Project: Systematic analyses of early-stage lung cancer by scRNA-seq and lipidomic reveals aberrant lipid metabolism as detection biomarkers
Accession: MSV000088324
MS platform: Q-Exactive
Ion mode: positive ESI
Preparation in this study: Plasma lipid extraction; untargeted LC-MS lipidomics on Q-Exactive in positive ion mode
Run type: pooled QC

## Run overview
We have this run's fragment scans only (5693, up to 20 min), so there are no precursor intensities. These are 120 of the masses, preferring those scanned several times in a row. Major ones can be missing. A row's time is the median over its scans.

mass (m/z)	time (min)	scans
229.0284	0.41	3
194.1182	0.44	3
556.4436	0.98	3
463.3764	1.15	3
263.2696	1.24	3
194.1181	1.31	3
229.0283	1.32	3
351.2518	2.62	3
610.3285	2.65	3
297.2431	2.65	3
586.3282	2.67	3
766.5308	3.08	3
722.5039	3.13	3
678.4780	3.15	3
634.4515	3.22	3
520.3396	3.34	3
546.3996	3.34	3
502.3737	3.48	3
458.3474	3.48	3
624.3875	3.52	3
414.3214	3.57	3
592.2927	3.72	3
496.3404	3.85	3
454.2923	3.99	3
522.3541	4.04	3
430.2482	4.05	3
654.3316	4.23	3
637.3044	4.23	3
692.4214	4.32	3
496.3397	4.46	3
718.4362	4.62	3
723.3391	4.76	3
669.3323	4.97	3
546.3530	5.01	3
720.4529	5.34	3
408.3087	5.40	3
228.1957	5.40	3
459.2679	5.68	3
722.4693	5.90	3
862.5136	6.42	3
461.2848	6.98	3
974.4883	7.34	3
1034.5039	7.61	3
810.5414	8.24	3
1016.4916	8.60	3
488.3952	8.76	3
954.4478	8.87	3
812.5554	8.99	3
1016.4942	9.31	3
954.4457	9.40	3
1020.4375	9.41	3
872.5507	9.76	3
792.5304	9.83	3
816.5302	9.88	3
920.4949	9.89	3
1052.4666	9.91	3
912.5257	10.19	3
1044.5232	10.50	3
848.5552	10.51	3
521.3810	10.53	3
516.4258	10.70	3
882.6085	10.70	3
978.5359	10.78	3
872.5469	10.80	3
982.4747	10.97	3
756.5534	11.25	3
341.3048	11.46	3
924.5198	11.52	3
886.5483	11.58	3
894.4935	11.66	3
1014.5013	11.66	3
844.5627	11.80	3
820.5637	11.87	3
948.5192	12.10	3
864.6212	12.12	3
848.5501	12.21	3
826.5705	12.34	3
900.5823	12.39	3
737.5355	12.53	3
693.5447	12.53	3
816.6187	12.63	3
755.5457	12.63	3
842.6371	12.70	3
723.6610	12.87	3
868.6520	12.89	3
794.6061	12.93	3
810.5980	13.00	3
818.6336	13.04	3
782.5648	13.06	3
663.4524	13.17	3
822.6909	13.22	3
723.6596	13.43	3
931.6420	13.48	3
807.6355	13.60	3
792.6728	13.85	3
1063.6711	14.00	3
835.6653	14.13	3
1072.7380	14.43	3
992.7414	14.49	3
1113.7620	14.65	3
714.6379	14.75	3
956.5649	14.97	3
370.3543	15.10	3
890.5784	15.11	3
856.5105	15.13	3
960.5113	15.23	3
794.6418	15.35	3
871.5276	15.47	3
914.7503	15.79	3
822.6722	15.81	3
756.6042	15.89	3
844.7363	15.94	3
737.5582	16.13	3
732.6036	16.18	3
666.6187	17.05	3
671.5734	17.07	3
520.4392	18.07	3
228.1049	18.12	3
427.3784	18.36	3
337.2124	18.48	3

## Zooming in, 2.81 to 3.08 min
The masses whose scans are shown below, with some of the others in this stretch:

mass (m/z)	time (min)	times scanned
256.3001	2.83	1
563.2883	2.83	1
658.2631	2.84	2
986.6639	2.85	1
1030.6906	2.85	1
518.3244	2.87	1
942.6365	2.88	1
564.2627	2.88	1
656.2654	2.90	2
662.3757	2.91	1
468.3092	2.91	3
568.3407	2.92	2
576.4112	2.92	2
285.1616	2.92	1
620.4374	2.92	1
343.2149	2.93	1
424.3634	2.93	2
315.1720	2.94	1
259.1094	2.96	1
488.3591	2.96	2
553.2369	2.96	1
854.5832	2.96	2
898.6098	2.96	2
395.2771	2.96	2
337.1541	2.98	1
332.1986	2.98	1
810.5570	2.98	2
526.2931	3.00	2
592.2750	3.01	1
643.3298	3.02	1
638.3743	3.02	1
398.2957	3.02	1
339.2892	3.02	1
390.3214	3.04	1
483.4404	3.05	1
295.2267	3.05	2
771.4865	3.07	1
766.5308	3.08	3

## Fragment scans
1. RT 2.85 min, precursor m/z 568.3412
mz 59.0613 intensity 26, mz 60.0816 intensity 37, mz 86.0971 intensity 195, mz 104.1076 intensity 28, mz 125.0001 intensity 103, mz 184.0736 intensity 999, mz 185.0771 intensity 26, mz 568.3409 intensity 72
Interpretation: lysophosphatidylcholine; LPC 22:6; C30H50NO7P; [M+H]+. Double-bond position and branching are not determined.
Assigned peaks:
- 568.3409 precursor
- 125.0001 C2H6O4P+
- 86.0971 C5H12N+

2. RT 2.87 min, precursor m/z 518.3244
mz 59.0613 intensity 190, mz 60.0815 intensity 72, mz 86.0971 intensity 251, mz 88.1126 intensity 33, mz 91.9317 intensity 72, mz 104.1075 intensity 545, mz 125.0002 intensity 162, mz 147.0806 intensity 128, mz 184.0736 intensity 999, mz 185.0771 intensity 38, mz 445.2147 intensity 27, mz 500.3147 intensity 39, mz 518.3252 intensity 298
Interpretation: Fragments are those of a lysophosphatidylcholine. Mass fits LPC 18:3, C26H48NO7P, as [M+H]+.
Assigned peaks:
- 518.3252 precursor
- 147.0806 C10H11O+
- 125.0002 C2H6O4P+
- 104.1075 C5H14NO+
- 86.0971 C5H12N+
- 60.0815 C3H10N+

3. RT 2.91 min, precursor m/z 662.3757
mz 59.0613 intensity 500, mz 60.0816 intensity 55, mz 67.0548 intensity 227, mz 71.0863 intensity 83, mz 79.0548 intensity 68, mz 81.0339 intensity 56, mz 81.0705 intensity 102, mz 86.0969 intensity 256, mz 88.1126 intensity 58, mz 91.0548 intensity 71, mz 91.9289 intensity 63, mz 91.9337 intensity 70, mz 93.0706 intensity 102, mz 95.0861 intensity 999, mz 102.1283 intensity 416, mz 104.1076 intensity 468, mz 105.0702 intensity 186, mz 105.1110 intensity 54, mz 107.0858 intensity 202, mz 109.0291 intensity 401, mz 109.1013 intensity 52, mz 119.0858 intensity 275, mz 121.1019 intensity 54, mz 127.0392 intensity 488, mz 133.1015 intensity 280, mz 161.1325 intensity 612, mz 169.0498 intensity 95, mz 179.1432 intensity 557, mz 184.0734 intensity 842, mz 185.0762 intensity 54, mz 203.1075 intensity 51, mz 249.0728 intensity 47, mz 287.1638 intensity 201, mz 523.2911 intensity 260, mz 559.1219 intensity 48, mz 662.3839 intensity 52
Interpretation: Fragments with one fitting formula: 161.1325 C12H17+, 133.1015 C10H13+, 121.1019 C9H13+, 119.0858 C9H11+, 109.1013 C8H13+, 109.0291 C6H5O2+, 107.0858 C8H11+, 105.0702 C8H9+, 104.1076 C5H14NO+, 102.1283 C6H16N+, 95.0861 C7H11+, 93.0706 C7H9+, 91.0548 C7H7+, 88.1126 C5H14N+, 86.0969 C5H12N+, 81.0705 C6H9+, 79.0548 C6H7+, 71.0863 C5H11+, 67.0548 C5H7+, 60.0816 C3H10N+, 59.0613 C2H7N2+. Possible markers: 104.1076 (choline).

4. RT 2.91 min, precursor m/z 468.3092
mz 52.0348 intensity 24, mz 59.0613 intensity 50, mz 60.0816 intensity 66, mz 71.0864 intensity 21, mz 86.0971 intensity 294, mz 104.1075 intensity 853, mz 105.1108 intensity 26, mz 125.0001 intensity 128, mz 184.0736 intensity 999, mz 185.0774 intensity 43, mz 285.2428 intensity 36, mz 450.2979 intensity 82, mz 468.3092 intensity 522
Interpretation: LPC 14:0, C22H46NO7P, [M+H]+; lysophosphatidylcholine by its class-specific fragments. The spectrum gives chain length, not branching or attachment site.
Assigned peaks:
- 468.3092 precursor
- 450.2979 C22H45NO6P+ loss of H2O
- 125.0001 C2H6O4P+
- 104.1075 C5H14NO+
- 86.0971 C5H12N+
- 60.0816 C3H10N+

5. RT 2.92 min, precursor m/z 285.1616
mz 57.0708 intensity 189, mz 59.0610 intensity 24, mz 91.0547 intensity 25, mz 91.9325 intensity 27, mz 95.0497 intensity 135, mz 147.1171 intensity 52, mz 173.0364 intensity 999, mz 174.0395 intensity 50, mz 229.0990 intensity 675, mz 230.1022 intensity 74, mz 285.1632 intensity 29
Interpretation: Ion C15H26O3P+, likely [M+H]+ of C15H25O3P; structure open.
Candidates for C15H25O3P [M+H]+, with the chance of each:
- (2,4-ditert-butylphenoxy)-methylphosphinic acid, CC(C)(C)c1ccc(OP(C)(=O)O)c(C(C)(C)C)c1: 0.32
- (2,4-ditert-butylphenyl) methyl hydrogen phosphite, COP(O)Oc1ccc(C(C)(C)C)cc1C(C)(C)C: 0.18
- none of these: 0.50
Assigned peaks:
- 285.1632 precursor
- 229.0990 C11H18O3P+ loss of C4H8
- 173.0364 C7H10O3P+ loss of C8H16
- 147.1171 C11H15+ loss of C4H11O3P
- 57.0708 C4H9+

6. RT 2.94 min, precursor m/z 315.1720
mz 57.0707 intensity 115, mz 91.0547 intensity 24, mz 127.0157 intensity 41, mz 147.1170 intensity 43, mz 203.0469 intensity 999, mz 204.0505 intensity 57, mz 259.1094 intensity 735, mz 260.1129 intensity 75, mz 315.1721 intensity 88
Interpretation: Ion C16H28O4P+, likely [M+H]+ of C16H27O4P; structure open. Class: Organic phosphoric acids and derivatives.
Candidates for C16H27O4P [M+H]+, with the chance of each:
- COP(=O)(OC)Oc1ccc(C(C)(C)C)cc1C(C)(C)C (in silico): 0.19
- none of these: 0.81
Assigned peaks:
- 315.1721 precursor
- 259.1094 C12H20O4P+ loss of C4H8
- 203.0469 C8H12O4P+ loss of C8H16
- 147.1170 C11H15+ loss of C5H13O4P
- 127.0157 C2H8O4P+ loss of C14H20
- 57.0707 C4H9+

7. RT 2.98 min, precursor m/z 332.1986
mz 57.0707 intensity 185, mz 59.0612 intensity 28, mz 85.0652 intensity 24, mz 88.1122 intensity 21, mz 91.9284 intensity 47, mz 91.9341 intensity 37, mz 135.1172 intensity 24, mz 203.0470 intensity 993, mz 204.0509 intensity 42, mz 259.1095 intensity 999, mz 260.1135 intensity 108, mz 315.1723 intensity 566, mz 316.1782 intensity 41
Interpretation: Comes out with scan 6, and the two masses fit one molecule, C16H27O4P, as [M+H]+ there and [M+NH4]+ here. That would make the ion C16H31NO4P+.
Candidates for C16H27O4P [M+NH4]+, with the chance of each:
- COP(=O)(OC)Oc1ccc(C(C)(C)C)cc1C(C)(C)C (in silico): 0.06
- COP(=O)(OC)Oc1cc(C(C)(C)C)cc(C(C)(C)C)c1 (in silico): 0.05
- COP(=O)(OC)c1cc(C(C)(C)C)c(O)c(C(C)(C)C)c1 (in silico): 0.03
- none of these: 0.86
Assigned peaks:
- 315.1723 C16H28O4P+ loss of NH3
- 259.1095 C12H20O4P+ loss of C4H11N
- 203.0470 C8H12O4P+ loss of C8H19N
- 57.0707 C4H9+

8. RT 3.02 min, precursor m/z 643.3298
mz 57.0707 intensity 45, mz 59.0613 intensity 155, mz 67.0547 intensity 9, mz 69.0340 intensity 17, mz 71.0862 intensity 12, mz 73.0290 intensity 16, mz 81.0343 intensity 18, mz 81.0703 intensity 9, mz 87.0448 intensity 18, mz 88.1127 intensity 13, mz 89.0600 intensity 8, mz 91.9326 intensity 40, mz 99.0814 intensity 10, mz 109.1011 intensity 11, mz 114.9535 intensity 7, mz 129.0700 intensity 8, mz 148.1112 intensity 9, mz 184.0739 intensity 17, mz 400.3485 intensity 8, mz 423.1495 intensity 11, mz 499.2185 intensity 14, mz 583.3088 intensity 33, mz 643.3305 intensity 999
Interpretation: Ion formula C30H52NaO13+; adduct and structure open. Another ion of the same compound would help confirm this.

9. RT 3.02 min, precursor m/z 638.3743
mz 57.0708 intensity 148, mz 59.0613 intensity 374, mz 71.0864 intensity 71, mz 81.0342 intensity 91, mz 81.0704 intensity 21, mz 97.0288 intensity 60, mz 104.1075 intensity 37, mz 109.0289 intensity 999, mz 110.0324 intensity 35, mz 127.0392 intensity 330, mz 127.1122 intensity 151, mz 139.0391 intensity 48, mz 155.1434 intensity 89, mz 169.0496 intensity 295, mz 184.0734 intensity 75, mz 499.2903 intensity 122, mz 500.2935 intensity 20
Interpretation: Tentatively CCCCCCCC(=O)OC1C(OCC(O)C(O)CO)OC(COC(C)=O)C(OC(C)=O)C1OC(=O)CCCCCCC or a related isomer (C30H52O13, [M+NH4]+).
Assigned peaks:
- 169.0496 C8H9O4+
- 155.1434 C10H19O+
- 139.0391 C7H7O3+
- 127.1122 C8H15O+
- 127.0392 C6H7O3+
- 109.0289 C6H5O2+
- 97.0288 C5H5O2+
- 81.0342 C5H5O+
- 71.0864 C5H11+
- 57.0708 C4H9+

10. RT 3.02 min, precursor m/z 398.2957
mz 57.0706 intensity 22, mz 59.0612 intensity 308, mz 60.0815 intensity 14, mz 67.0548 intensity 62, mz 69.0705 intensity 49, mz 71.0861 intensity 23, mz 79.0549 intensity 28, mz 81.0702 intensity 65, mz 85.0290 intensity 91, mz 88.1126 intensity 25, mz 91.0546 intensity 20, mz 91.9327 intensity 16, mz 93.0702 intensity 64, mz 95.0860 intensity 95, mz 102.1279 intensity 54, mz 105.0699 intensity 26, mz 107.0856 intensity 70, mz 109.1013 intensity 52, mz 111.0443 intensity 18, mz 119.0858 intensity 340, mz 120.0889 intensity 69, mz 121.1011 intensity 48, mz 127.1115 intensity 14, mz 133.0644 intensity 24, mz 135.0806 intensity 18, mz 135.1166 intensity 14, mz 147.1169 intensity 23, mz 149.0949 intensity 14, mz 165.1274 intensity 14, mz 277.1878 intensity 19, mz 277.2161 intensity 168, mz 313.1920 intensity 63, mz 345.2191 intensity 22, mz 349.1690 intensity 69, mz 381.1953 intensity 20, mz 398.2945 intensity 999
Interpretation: Fragments with one fitting formula: 147.1169 C11H15+, 121.1011 C9H13+, 119.0858 C9H11+, 109.1013 C8H13+, 107.0856 C8H11+, 105.0699 C8H9+, 102.1279 C6H16N+, 95.0860 C7H11+, 93.0702 C7H9+, 91.0546 C7H7+, 88.1126 C5H14N+, 85.0290 C4H5O2+, 81.0702 C6H9+, 79.0549 C6H7+, 71.0861 C5H11+, 69.0705 C5H9+, 67.0548 C5H7+, 59.0612 C2H7N2+, 57.0706 C4H9+. Possible markers: 85.0290 (the acylcarnitine marker).

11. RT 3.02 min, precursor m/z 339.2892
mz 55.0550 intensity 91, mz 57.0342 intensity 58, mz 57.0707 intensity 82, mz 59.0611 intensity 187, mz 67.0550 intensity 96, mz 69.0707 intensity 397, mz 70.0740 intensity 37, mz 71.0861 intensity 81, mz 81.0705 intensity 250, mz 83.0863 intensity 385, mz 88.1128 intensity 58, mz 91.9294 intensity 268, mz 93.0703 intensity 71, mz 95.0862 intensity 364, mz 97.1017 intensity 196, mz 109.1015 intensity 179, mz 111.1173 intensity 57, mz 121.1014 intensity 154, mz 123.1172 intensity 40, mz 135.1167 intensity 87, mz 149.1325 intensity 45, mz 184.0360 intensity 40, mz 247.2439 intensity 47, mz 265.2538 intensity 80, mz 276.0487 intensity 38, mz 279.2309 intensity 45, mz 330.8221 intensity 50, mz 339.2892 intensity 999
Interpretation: Ion formula C21H39O3+; adduct and structure open. Class: Glycerolipids.
Assigned peaks:
- 339.2892 precursor
- 265.2538 C18H33O+ loss of C3H6O2
- 247.2439 C18H31+ loss of C3H8O3
- 149.1325 C11H17+ loss of C10H22O3
- 135.1167 C10H15+
- 123.1172 C9H15+
- 121.1014 C9H13+
- 111.1173 C8H15+
- 109.1015 C8H13+
- 97.1017 C7H13+
- 95.0862 C7H11+
- 93.0703 C7H9+
- 83.0863 C6H11+
- 81.0705 C6H9+
- 71.0861 C5H11+
- 69.0707 C5H9+
- 67.0550 C5H7+
- 57.0707 C4H9+
- 57.0342 C3H5O+
- 55.0550 C4H7+

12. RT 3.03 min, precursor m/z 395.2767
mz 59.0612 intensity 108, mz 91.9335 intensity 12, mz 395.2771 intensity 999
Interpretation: Ion formula C21H40NaO5+; adduct and structure open. Another ion of the same compound would help confirm this.

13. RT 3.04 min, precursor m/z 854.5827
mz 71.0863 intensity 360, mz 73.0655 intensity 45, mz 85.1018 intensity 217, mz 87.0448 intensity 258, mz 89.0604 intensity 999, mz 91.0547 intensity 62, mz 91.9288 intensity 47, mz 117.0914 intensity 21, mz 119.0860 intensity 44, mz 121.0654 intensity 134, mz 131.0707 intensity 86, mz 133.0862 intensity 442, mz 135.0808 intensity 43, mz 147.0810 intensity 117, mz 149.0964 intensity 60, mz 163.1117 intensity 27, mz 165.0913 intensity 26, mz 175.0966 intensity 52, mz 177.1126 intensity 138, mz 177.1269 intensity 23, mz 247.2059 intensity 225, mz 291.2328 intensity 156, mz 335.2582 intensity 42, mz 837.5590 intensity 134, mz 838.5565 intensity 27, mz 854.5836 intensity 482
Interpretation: Tentatively CCCCCCCCCc1ccc(OCCOCCOCCOCCOCCOCCOCCOCCOCCOCCOCCOCCOCCOCCO)cc1 or a related isomer (C43H80O15, [M+NH4]+).
Candidates for C43H80O15 [M+NH4]+, with the chance of each:
- CCCCCCCCCc1ccc(OCCOCCOCCOCCOCCOCCOCCOCCOCCOCCOCCOCCOCCOCCO)cc1: 0.33
- CCC(C)CCC(CC)c1ccc(OCCOCCOCCOCCOCCOCCOCCOCCOCCOCCOCCOCCOCCOCCO)cc1: 0.06
- CCCCCCC(C)(C)c1ccc(OCCOCCOCCOCCOCCOCCOCCOCCOCCOCCOCCOCCOCCOCCO)cc1: 0.04
- none of these: 0.57
Assigned peaks:
- 854.5836 precursor
- 837.5590 C43H81O15+ loss of NH3
- 335.2582 C21H35O3+
- 291.2328 C19H31O2+
- 247.2059 C17H27O+
- 177.1126 C8H17O4+
- 175.0966 C8H15O4+
- 149.0964 C10H13O+
- 147.0810 C10H11O+
- 135.0808 C9H11O+
- 133.0862 C6H13O3+
- 131.0707 C6H11O3+
- 121.0654 C8H9O+
- 119.0860 C9H11+
- 91.0547 C7H7+
- 89.0604 C4H9O2+
- 87.0448 C4H7O2+
- 85.1018 C6H13+
- 73.0655 C4H9O+
- 71.0863 C5H11+

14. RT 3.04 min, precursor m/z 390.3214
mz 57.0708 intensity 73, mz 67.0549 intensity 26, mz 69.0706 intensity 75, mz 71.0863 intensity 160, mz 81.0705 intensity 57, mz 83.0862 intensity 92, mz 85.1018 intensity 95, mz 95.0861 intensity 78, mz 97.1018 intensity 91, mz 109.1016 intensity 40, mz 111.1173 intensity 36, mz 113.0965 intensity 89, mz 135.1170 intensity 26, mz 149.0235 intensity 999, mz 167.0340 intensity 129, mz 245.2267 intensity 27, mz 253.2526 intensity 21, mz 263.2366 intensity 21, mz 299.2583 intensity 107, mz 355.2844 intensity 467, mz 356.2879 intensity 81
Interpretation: Ion C21H44NO5+, likely [M+NH4]+ of C21H40O5; structure open.

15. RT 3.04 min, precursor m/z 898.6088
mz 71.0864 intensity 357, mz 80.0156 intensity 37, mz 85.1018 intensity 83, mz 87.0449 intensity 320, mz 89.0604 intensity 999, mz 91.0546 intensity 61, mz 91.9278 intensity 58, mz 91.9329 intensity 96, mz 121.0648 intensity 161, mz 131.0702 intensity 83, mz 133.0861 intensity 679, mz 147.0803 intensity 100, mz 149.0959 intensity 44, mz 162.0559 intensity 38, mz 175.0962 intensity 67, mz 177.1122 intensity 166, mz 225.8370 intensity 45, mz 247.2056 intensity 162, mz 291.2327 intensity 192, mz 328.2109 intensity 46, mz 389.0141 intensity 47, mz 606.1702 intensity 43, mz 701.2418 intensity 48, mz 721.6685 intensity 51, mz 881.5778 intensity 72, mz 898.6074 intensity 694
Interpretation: Tentatively CCCCCCCCCc1ccc(OCCOCCOCCOCCOCCOCCOCCOCCOCCOCCOCCOCCOCCOCCOCCO)cc1 or a related isomer (C45H84O16, [M+NH4]+). Class: Phenol ethers.
Candidates for C45H84O16 [M+NH4]+, with the chance of each:
- CCCCCCCCCc1ccc(OCCOCCOCCOCCOCCOCCOCCOCCOCCOCCOCCOCCOCCOCCOCCO)cc1: 0.38
- CCCCCCCCCc1ccccc1OCCOCCOCCOCCOCCOCCOCCOCCOCCOCCOCCOCCOCCOCCOCCO: 0.06
- CCC(C)CCC(CC)c1ccc(OCCOCCOCCOCCOCCOCCOCCOCCOCCOCCOCCOCCOCCOCCOCCO)cc1: 0.04
- CCCCCCC(C)(C)c1ccc(OCCOCCOCCOCCOCCOCCOCCOCCOCCOCCOCCOCCOCCOCCOCCO)cc1: 0.04
- CCCCCC(C)(CC)c1ccc(OCCOCCOCCOCCOCCOCCOCCOCCOCCOCCOCCOCCOCCOCCOCCO)cc1: 0.03
- none of these: 0.45
Assigned peaks:
- 898.6074 precursor
- 291.2327 C19H31O2+
- 247.2056 C17H27O+
- 177.1122 C8H17O4+
- 175.0962 C8H15O4+
- 149.0959 C10H13O+
- 147.0803 C10H11O+
- 133.0861 C6H13O3+
- 131.0702 C6H11O3+
- 121.0648 C8H9O+
- 91.0546 C7H7+
- 89.0604 C4H9O2+
- 87.0449 C4H7O2+
- 85.1018 C6H13+
- 71.0864 C5H11+

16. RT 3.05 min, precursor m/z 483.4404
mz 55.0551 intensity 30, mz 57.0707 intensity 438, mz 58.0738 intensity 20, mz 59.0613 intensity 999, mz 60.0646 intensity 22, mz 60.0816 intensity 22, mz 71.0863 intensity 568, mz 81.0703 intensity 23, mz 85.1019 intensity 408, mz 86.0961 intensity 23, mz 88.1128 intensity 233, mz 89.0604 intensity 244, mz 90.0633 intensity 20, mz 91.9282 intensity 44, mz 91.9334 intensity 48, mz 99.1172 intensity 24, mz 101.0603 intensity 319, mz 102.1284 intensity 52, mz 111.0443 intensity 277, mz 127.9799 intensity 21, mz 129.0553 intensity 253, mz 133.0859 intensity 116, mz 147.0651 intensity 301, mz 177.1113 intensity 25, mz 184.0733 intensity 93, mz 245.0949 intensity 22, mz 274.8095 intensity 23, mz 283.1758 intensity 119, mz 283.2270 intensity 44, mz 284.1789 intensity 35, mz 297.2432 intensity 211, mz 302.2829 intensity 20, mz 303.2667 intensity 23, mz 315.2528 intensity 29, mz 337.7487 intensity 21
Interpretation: Ion C30H59O4+, likely [M+H]+ of C30H58O4; structure open. Class: Fatty Acyls. A better scan would help confirm this.
Candidates for C30H58O4 [M+H]+, with the chance of each:
- bis(10-methylundecyl) hexanedioate, CC(C)CCCCCCCCCOC(=O)CCCCC(=O)OCCCCCCCCCC(C)C: 0.19
- didodecyl hexanedioate, CCCCCCCCCCCCOC(=O)CCCCC(=O)OCCCCCCCCCCCC: 0.07
- bis(2-ethyldecyl) hexanedioate, CCCCCCCCC(CC)COC(=O)CCCCC(=O)OCC(CC)CCCCCCCC: 0.04
- bis(2-butyloctyl) hexanedioate, CCCCCCC(CCCC)COC(=O)CCCCC(=O)OCC(CCCC)CCCCCC: 0.04
- none of these: 0.66
Assigned peaks:
- 297.2432 C18H33O3+ loss of C12H26O
- 283.2270 C17H31O3+
- 147.0651 C6H11O4+
- 129.0553 C6H9O3+
- 111.0443 C6H7O2+
- 101.0603 C5H9O2+
- 85.1019 C6H13+
- 71.0863 C5H11+
- 57.0707 C4H9+

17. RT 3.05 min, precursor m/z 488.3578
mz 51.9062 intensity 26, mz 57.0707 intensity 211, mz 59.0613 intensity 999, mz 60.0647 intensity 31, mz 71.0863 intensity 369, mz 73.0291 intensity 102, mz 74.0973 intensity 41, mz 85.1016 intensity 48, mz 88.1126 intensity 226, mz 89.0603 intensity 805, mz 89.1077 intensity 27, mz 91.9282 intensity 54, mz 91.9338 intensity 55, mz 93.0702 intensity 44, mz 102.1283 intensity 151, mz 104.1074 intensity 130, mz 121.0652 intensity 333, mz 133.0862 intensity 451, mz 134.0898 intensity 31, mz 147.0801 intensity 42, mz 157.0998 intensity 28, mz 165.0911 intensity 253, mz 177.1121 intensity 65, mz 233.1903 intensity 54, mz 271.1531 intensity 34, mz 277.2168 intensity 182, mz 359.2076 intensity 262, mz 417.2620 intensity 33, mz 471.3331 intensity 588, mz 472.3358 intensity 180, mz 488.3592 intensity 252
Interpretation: Ion formula C26H50NO7+; adduct and structure open. Class: Benzene and substituted derivatives.
Assigned peaks:
- 488.3592 precursor
- 471.3331 C26H47O7+ loss of NH3
- 359.2076 C18H31O7+ loss of C8H19N
- 233.1903 C16H25O+
- 165.0911 C10H13O2+
- 147.0801 C10H11O+
- 121.0652 C8H9O+
- 93.0702 C7H9+
- 85.1016 C6H13+
- 73.0291 C3H5O2+
- 71.0863 C5H11+
- 57.0707 C4H9+

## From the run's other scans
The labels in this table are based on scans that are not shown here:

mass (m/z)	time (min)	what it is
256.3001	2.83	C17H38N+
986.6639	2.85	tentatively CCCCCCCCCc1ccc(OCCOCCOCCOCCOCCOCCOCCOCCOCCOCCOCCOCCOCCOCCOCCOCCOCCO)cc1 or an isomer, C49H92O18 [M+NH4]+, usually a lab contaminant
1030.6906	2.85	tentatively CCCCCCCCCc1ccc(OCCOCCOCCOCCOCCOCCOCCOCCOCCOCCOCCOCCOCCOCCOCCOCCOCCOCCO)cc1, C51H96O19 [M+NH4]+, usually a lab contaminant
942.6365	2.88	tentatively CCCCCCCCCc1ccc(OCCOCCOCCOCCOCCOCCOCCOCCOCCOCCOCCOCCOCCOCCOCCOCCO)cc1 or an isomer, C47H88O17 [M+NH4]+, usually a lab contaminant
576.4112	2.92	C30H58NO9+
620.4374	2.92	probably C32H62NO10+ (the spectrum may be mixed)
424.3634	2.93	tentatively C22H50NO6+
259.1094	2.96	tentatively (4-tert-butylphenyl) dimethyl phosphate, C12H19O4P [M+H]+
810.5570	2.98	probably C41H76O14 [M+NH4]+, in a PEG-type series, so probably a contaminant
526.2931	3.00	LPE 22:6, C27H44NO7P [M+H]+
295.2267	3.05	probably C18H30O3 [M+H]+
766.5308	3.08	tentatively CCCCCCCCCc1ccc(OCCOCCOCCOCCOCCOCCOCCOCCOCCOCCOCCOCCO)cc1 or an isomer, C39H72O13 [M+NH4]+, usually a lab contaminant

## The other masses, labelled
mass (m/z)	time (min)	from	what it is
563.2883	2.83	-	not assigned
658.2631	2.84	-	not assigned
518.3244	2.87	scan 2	LPC 18:3, C26H48NO7P [M+H]+
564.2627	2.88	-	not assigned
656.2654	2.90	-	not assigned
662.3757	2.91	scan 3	not assigned
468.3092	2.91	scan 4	LPC 14:0, C22H46NO7P [M+H]+
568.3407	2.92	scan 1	LPC 22:6, C30H50NO7P [M+H]+
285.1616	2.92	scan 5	probably C15H25O3P [M+H]+
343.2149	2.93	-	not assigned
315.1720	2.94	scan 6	probably C16H27O4P [M+H]+
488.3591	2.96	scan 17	C26H50NO7+
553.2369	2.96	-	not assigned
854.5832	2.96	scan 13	tentatively CCCCCCCCCc1ccc(OCCOCCOCCOCCOCCOCCOCCOCCOCCOCCOCCOCCOCCOCCO)cc1 or an isomer, C43H80O15 [M+NH4]+, usually a lab contaminant
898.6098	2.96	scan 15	tentatively CCCCCCCCCc1ccc(OCCOCCOCCOCCOCCOCCOCCOCCOCCOCCOCCOCCOCCOCCOCCO)cc1 or an isomer, C45H84O16 [M+NH4]+, usually a lab contaminant
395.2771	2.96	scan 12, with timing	probably [M+Na]+ of the molecule that gives 390.3214 (C21H40O5)
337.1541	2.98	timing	probably [M+Na]+ of the molecule that gives 315.1720 (C16H27O4P)
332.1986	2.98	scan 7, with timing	probably [M+NH4]+ of the molecule that gives 315.1720 (C16H27O4P)
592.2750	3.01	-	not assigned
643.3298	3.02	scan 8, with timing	probably [M+Na]+ of the molecule that gives 638.3743 (C30H52O13)
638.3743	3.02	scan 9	tentatively CCCCCCCC(=O)OC1C(OCC(O)C(O)CO)OC(COC(C)=O)C(OC(C)=O)C1OC(=O)CCCCCCC or an isomer, C30H52O13 [M+NH4]+
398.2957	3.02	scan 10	not assigned
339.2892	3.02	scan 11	C21H39O3+
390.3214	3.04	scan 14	probably C21H40O5 [M+NH4]+
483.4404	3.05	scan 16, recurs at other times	probably C30H58O4 [M+H]+ (perhaps background, or a peak's tail)
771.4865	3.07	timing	probably [M+Na]+ of the molecule that gives 766.5308 (C39H72O13), usually a lab contaminant

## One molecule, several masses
- At 2.94 min, 3 masses probably come from one molecule, C16H27O4P: 315.1720 [M+H]+, 337.1541 [M+Na]+ and 332.1986 [M+NH4]+.
- At 3.02 min, 2 masses probably come from one molecule, tentatively CCCCCCCC(=O)OC1C(OCC(O)C(O)CO)OC(COC(C)=O)C(OC(C)=O)C1OC(=O)CCCCCCC or an isomer (C30H52O13): 638.3743 [M+NH4]+ and 643.3298 [M+Na]+.
- At 3.04 min, 2 masses probably come from one molecule, C21H40O5: 390.3214 [M+NH4]+ and 395.2771 [M+Na]+.
- At 3.08 min, 2 masses probably come from one molecule, tentatively CCCCCCCCCc1ccc(OCCOCCOCCOCCOCCOCCOCCOCCOCCOCCOCCOCCO)cc1 or an isomer (C39H72O13), usually a lab contaminant: 766.5308 [M+NH4]+ and 771.4865 [M+Na]+.